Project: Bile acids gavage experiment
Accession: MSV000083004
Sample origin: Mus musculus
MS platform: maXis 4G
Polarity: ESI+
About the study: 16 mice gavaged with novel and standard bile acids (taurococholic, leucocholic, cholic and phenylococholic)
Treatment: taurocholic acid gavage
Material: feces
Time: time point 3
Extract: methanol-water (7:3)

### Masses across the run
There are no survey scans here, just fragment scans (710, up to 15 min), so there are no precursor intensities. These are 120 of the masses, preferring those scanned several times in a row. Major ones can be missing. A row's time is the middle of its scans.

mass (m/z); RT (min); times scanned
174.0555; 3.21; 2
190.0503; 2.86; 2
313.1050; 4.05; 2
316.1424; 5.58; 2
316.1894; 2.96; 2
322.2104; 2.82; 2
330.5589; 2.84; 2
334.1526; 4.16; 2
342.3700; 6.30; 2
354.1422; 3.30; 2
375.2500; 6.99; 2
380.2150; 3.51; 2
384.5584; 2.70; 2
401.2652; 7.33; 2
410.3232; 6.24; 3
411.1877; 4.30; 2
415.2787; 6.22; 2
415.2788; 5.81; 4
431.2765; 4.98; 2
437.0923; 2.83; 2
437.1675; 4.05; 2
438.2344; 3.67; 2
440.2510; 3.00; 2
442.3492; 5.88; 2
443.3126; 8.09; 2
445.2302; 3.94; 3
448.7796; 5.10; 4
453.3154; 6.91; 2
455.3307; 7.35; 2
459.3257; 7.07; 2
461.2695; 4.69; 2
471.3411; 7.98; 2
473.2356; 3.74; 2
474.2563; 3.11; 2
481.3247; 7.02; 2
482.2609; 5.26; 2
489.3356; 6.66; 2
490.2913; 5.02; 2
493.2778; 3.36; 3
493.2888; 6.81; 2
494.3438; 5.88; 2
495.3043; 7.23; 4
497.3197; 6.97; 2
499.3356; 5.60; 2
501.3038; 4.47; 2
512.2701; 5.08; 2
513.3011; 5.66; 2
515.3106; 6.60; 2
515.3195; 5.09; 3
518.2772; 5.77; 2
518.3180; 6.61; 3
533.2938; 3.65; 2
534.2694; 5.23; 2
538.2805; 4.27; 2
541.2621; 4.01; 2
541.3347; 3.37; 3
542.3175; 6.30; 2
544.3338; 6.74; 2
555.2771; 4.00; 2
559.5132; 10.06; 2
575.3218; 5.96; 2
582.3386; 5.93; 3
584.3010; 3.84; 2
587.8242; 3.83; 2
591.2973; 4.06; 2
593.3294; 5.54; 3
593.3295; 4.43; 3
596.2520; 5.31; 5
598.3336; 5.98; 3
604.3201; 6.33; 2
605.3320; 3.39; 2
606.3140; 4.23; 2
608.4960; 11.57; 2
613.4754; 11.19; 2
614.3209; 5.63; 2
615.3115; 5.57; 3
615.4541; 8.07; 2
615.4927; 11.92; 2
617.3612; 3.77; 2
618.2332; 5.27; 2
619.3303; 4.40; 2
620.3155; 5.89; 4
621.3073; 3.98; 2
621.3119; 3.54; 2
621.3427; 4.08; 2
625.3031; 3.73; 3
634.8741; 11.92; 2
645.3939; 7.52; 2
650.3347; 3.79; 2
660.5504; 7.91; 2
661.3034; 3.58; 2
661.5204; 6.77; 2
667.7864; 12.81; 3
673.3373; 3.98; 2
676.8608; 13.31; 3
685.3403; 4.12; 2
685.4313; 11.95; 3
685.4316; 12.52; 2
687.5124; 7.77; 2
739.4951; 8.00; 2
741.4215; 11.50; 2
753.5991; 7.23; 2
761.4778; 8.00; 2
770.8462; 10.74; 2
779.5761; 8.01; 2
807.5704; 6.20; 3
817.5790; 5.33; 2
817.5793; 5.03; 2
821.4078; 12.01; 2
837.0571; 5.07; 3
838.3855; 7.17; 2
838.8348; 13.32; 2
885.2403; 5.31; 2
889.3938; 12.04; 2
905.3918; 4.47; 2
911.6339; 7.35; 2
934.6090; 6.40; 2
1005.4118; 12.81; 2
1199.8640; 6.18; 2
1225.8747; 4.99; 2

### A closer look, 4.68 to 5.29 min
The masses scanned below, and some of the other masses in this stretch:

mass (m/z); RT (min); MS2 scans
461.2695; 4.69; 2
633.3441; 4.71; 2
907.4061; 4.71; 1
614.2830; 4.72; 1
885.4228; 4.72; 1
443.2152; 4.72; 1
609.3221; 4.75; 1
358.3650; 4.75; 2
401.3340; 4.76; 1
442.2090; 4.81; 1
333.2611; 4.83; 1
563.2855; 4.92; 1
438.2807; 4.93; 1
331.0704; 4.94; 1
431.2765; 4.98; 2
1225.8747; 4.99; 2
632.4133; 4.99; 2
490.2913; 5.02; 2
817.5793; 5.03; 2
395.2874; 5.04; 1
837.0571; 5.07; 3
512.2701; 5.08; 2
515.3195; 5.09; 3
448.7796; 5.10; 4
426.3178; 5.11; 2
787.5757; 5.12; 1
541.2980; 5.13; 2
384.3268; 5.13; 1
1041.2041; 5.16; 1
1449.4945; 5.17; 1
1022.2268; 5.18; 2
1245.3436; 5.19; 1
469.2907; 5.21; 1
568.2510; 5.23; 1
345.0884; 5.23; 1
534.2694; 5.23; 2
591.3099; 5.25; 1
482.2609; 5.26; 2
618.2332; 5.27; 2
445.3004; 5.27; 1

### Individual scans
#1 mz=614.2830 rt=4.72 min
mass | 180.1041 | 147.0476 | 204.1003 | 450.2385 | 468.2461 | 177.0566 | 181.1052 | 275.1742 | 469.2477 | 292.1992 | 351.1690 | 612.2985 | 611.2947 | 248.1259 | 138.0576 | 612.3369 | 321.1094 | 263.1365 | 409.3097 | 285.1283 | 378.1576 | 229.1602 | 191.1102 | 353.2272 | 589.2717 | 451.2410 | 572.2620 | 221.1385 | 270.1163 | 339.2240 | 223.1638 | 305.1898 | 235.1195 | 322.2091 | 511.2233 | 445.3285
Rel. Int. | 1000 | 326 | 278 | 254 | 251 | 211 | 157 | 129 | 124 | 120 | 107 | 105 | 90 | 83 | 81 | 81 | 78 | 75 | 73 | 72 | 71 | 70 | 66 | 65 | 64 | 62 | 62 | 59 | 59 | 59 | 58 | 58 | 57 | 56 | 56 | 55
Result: Ion formula probably C33H41N3NaO7+. This ion alone may not settle the call.

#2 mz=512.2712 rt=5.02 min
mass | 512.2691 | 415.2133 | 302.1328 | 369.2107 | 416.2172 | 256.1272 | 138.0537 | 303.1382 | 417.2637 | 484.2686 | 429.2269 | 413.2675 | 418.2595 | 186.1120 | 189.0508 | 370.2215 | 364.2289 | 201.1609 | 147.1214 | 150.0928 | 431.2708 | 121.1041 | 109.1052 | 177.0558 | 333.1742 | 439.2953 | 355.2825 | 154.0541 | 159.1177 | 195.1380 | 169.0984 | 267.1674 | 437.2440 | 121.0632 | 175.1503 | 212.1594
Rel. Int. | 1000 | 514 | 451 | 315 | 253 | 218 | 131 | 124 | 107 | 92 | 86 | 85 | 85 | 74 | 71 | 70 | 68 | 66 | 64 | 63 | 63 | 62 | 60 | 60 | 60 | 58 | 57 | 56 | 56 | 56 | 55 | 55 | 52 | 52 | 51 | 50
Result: Losses from the precursor: C2H5NO2 to 437.2440. Low-mass fragments fit 159.1177 C12H15+, 150.0928 C9H12NO+.

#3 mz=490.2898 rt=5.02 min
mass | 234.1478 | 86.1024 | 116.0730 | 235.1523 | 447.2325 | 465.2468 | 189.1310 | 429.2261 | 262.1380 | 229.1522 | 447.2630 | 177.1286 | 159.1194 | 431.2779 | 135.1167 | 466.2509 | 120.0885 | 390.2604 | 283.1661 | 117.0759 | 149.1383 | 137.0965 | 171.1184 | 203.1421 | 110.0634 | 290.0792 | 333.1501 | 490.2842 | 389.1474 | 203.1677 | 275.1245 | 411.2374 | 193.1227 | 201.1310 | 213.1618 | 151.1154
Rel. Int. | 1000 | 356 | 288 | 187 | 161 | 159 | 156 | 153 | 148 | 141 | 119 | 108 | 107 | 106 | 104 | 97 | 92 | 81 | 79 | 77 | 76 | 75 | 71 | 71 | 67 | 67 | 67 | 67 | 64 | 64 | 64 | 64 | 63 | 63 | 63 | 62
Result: Low-mass fragments fit 171.1184 C13H15+, 135.1167 C10H15+.

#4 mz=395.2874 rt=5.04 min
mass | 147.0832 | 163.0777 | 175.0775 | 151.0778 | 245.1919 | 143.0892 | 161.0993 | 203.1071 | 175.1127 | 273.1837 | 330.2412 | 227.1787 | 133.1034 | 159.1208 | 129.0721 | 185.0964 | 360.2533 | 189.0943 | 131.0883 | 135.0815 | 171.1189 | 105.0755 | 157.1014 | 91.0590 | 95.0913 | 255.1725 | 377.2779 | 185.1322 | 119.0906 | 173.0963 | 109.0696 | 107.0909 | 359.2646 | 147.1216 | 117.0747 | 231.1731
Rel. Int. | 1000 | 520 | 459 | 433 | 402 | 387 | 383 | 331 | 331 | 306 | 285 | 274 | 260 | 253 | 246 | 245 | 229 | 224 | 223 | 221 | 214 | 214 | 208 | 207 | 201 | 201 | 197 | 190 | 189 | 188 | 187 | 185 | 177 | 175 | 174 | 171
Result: Losses from the precursor: H2O to 377.2779, H2O + NH3 to 360.2533. Low-mass fragments fit 157.1014 C12H13+, 135.0815 C9H11O+.

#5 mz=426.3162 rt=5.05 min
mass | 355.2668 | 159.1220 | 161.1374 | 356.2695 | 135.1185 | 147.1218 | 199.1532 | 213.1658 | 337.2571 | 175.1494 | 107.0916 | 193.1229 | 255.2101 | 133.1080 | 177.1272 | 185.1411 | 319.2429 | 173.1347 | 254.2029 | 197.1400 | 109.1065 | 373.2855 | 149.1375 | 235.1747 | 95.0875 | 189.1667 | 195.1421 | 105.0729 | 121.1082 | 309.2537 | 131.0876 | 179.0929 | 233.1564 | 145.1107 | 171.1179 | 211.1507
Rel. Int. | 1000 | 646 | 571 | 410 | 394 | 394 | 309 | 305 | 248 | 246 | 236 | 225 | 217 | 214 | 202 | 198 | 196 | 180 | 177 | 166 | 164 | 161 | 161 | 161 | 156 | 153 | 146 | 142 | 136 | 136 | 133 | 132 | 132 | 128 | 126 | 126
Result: Ion formula probably C24H44NO5+. Much of the strong signal is not assigned to this ion.

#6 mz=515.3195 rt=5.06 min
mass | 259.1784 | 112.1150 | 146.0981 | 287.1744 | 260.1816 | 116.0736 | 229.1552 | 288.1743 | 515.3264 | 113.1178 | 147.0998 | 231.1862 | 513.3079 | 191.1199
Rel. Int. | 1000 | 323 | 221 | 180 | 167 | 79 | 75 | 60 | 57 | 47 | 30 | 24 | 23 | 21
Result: Likely formula C28H42N4O5 ([M+H]+, ion C28H43N4O5+). Estimated probability 0.85. Class: Carboxylic acids and derivatives.
Peaks: 229.1552 C11H21N2O3+; 287.1744 C17H23N2O2+; 515.3264 C28H43N4O5+ (precursor)

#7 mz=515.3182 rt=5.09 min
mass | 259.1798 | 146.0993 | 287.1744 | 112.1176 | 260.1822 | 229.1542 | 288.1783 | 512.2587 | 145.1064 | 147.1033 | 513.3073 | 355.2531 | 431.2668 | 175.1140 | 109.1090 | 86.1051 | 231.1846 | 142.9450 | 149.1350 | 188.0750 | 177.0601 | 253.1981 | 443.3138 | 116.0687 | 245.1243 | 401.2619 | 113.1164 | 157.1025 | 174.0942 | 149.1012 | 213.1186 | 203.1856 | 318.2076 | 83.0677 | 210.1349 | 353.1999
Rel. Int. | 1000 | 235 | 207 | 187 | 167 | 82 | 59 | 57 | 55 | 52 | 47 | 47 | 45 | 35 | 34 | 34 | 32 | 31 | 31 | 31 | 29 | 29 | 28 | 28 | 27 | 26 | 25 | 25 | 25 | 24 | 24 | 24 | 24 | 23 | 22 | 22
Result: Likely formula C28H42N4O5 ([M+H]+, ion C28H43N4O5+). Estimated probability 0.82. Class: Carboxylic acids and derivatives.
Peaks: 229.1542 C11H21N2O3+; 259.1798 C16H23N2O+; 287.1744 C17H23N2O2+

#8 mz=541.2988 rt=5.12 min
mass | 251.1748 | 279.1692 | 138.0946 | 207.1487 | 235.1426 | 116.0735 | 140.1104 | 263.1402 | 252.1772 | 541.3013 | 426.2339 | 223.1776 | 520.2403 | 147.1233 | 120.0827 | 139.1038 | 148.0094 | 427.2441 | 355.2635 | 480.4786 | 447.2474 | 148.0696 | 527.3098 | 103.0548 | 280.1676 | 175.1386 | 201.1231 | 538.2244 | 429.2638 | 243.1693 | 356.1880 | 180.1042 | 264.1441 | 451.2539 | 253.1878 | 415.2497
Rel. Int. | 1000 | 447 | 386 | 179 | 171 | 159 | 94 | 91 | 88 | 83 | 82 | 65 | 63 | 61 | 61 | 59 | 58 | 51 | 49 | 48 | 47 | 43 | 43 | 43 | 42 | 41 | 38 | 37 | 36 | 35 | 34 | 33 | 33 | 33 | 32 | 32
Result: Likely formula C29H40N4O6 ([M+H]+, ion C29H41N4O6+). Estimated probability 0.70.
Peaks: 103.0548 C8H7+; 147.1233 C5H15N4O+; 207.1487 C12H19N2O+; 223.1776 C8H23N4O3+; 251.1748 C14H23N2O2+; 263.1402 C14H19N2O3+; 279.1692 C15H23N2O3+; 355.2635 C24H35O2+; 447.2474 C24H35N2O6+ (loss of C5H6N2); 541.3013 C29H41N4O6+ (precursor)

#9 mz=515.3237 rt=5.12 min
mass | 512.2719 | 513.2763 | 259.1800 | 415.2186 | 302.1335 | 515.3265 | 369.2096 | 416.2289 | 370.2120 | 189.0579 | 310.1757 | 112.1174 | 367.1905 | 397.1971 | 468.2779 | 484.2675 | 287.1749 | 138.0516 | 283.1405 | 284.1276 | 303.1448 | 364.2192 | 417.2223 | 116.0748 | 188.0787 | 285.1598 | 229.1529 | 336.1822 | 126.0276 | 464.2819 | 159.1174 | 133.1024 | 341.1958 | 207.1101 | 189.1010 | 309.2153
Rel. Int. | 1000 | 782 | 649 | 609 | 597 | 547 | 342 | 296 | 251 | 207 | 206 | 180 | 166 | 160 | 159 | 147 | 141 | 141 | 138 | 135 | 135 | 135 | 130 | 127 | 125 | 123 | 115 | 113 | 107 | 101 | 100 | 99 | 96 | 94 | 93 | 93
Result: Ion formula probably C28H43N4O5+. A better scan would help confirm this.

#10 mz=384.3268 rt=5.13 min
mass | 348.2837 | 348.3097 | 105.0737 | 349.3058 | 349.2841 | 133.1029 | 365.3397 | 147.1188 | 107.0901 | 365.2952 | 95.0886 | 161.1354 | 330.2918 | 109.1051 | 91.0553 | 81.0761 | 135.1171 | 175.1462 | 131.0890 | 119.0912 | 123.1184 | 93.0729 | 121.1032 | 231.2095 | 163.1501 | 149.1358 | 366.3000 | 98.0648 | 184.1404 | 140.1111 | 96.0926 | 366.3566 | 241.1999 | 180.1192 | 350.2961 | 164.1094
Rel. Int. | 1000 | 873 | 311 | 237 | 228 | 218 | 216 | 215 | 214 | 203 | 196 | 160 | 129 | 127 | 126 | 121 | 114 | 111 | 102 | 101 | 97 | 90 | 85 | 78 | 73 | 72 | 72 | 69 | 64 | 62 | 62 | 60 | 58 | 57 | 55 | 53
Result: Losses from the precursor: 2 H2O to 348.3097. Low-mass fragments fit 135.1171 C10H15+, 91.0553 C7H7+.

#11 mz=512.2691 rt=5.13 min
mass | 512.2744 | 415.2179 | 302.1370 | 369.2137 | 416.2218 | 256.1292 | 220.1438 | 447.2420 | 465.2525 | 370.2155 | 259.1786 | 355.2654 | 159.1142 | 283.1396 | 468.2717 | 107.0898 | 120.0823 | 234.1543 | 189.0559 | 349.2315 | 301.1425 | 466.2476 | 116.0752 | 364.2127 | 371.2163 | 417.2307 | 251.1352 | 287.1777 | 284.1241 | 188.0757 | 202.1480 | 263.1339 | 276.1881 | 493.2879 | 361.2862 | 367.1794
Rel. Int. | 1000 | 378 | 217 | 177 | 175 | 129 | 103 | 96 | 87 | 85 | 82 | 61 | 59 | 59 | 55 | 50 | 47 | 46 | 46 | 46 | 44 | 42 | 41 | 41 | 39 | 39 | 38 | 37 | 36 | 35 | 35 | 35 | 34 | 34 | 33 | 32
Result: Ion formula probably C26H39N3NaO6+. A better scan would help confirm this. Estimated probability 0.74.
Peaks: 189.0559 C11H9O3+; 251.1352 C11H20N2NaO3+; 259.1786 C14H24N2NaO+; 349.2315 C16H33N2O6+; 355.2654 C24H35O2+; 369.2137 C20H30N2NaO3+; 415.2179 C21H32N2NaO5+ (loss of C5H7NO); 417.2307 C24H33O6+ (loss of C2H6N3Na); 466.2476 C25H35N2NaO5+•; 512.2744 C26H39N3NaO6+ (precursor)

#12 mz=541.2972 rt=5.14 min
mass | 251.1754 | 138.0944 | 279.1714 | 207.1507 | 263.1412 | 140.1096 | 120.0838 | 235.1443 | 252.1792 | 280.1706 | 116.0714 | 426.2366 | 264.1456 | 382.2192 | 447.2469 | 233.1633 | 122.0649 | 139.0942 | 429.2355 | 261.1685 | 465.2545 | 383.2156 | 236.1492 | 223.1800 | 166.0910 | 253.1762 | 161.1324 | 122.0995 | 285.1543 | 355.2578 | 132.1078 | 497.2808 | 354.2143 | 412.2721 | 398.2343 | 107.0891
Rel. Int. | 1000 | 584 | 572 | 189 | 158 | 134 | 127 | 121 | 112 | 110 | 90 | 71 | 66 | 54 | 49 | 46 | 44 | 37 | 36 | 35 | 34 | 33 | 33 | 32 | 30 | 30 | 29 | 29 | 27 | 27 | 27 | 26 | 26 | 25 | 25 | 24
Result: Likely formula C29H40N4O6 ([M+H]+, ion C29H41N4O6+). Estimated probability 0.71.
Peaks: 116.0714 C5H10NO2+; 207.1507 C12H19N2O+; 235.1443 C13H19N2O2+; 251.1754 C14H23N2O2+; 263.1412 C14H19N2O3+; 279.1714 C15H23N2O3+; 280.1706 C19H22NO+; 382.2192 C27H28NO+; 426.2366 C24H32N3O4+; 447.2469 C24H35N2O6+ (loss of C5H6N2)

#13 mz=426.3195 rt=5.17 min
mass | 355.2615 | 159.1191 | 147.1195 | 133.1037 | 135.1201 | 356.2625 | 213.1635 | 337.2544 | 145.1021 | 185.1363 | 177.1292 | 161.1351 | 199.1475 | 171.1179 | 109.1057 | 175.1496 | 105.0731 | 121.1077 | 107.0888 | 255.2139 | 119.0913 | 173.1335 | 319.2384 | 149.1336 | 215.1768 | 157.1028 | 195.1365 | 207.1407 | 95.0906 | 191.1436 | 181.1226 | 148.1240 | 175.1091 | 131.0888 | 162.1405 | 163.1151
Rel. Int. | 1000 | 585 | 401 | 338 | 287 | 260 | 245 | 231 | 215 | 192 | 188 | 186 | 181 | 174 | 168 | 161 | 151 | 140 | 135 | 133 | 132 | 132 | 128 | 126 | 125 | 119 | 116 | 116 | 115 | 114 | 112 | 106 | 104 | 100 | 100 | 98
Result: The ion is C24H44NO5+. A better scan would help confirm this. Much of the strong signal is not assigned to this ion.

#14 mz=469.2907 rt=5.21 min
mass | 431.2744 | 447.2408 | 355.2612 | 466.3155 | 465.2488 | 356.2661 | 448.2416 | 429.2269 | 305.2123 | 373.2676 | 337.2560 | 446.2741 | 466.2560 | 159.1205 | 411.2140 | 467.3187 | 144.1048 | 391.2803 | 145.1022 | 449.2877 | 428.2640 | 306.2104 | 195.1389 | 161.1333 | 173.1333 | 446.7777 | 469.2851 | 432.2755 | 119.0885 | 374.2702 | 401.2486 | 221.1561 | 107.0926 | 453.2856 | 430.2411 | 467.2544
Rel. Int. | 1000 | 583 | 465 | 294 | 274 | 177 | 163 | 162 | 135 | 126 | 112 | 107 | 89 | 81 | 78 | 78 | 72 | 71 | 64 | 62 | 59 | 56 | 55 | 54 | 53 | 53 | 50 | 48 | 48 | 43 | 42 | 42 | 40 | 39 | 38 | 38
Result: Low-mass fragments fit 173.1333 C13H17+, 161.1333 C12H17+, 145.1022 C11H13+.

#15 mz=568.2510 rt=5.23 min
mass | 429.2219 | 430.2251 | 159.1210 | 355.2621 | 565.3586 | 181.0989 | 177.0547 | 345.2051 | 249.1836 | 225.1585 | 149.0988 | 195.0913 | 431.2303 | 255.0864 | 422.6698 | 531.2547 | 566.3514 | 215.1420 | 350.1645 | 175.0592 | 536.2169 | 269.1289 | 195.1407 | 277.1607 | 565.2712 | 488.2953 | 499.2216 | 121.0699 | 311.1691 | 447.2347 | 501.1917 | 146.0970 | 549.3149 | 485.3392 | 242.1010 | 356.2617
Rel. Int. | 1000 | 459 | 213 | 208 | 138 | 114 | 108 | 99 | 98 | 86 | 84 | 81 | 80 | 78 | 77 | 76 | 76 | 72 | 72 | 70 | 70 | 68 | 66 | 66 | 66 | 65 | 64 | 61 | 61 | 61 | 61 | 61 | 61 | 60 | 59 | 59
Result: Likely formula C26H43NO9S ([M+Na]+, ion C26H43NNaO9S+). This ion alone may not settle the call. Estimated probability 0.78.
Peaks: 146.0970 C10H12N+; 149.0988 C7H17OS+; 159.1210 C9H19S+; 177.0547 C10H9O3+; 255.0864 C12H15O6+; 350.1645 C15H28NO6S+; 429.2219 C21H35NO6S+•; 447.2347 C23H36NaO7+; 488.2953 C26H43NNaO6+ (loss of SO3)

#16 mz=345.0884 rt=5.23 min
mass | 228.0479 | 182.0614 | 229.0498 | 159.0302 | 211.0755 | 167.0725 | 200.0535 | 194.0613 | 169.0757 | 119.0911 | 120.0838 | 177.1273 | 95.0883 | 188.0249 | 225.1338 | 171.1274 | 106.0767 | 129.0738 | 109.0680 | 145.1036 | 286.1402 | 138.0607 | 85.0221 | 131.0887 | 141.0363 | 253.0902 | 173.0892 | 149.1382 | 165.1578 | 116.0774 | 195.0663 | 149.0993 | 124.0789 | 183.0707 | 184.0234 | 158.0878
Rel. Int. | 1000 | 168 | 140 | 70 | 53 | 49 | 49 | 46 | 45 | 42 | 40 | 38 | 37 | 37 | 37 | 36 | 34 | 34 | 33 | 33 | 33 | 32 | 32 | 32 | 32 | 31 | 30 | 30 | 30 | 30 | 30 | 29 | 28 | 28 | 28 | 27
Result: Candidate ion formulas, none certain: C17H17N2O4S+, score 0.63. The first would be C17H16N2O4S as [M+H]+. Under C17H17N2O4S+: assigned product ions: 228.0479 C13H10NOS+, 200.0535 C12H10NS+, 194.0613 C13H8NO+, 182.0614 C12H8NO+, 169.0757 C11H9N2+.

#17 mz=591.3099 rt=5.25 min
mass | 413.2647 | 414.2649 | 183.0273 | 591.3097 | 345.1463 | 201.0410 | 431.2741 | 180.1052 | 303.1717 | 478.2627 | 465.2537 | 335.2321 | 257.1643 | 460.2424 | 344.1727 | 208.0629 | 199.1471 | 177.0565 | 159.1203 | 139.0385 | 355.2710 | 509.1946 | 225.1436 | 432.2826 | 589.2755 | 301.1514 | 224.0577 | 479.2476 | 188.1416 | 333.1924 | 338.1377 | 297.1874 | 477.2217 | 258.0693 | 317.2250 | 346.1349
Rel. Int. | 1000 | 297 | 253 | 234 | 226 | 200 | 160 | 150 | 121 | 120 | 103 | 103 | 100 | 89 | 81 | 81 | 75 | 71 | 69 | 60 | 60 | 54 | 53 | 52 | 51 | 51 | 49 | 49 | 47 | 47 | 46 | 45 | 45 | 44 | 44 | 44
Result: Ion formula probably C30H48NaO10+. Estimated probability 0.57.
Peaks: 139.0385 C7H7O3+; 183.0273 C6H8NaO5+; 201.0410 C8H9O6+; 297.1874 C20H25O2+; 301.1514 C11H25O9+; 333.1924 C16H29O7+; 413.2647 C24H38NaO4+; 414.2649 C22H38O7+•; 431.2741 C24H40NaO5+; 591.3097 C30H48NaO10+ (precursor)

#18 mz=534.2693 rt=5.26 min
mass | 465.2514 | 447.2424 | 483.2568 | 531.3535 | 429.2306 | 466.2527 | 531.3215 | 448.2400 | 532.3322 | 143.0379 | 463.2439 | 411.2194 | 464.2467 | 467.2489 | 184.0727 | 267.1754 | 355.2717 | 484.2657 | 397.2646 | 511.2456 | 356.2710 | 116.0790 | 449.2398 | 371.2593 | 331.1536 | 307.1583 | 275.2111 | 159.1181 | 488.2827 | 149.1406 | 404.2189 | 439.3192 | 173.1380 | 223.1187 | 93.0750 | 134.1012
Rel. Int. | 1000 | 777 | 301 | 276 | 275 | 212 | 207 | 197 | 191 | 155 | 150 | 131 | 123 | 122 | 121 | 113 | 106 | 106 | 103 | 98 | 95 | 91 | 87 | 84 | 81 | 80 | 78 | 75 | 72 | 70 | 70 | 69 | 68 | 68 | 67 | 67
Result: Low-mass fragments fit 159.1181 C12H15+, 149.1406 C5H17N4O+.

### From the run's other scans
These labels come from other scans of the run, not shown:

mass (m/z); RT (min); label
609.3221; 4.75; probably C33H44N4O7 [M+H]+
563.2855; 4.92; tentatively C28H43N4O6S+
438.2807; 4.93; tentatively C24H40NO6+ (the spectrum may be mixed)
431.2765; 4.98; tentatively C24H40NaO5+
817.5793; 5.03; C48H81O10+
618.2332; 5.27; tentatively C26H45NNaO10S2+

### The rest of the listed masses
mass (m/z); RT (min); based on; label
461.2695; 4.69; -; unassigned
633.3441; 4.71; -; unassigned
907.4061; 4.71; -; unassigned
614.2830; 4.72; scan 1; tentatively C33H41N3NaO7+
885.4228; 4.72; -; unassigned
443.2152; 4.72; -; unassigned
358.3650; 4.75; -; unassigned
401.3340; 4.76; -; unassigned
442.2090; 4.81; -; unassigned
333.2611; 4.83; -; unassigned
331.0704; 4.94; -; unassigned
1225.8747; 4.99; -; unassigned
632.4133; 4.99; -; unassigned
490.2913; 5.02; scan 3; unassigned
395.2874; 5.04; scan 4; unassigned
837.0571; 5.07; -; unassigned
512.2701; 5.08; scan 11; tentatively C26H39N3NaO6+
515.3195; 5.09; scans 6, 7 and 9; probably C28H42N4O5 [M+H]+
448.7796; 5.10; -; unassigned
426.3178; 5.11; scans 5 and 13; tentatively C24H44NO5+ (the spectrum may be mixed)
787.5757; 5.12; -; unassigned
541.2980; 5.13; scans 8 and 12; probably C29H40N4O6 [M+H]+
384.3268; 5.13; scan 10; unassigned
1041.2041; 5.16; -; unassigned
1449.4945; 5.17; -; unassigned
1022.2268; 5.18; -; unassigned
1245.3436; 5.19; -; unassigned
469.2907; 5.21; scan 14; unassigned
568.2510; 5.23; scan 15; probably C26H43NO9S [M+Na]+
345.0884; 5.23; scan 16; unassigned
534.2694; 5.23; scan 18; unassigned
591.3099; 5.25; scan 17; tentatively C30H48NaO10+
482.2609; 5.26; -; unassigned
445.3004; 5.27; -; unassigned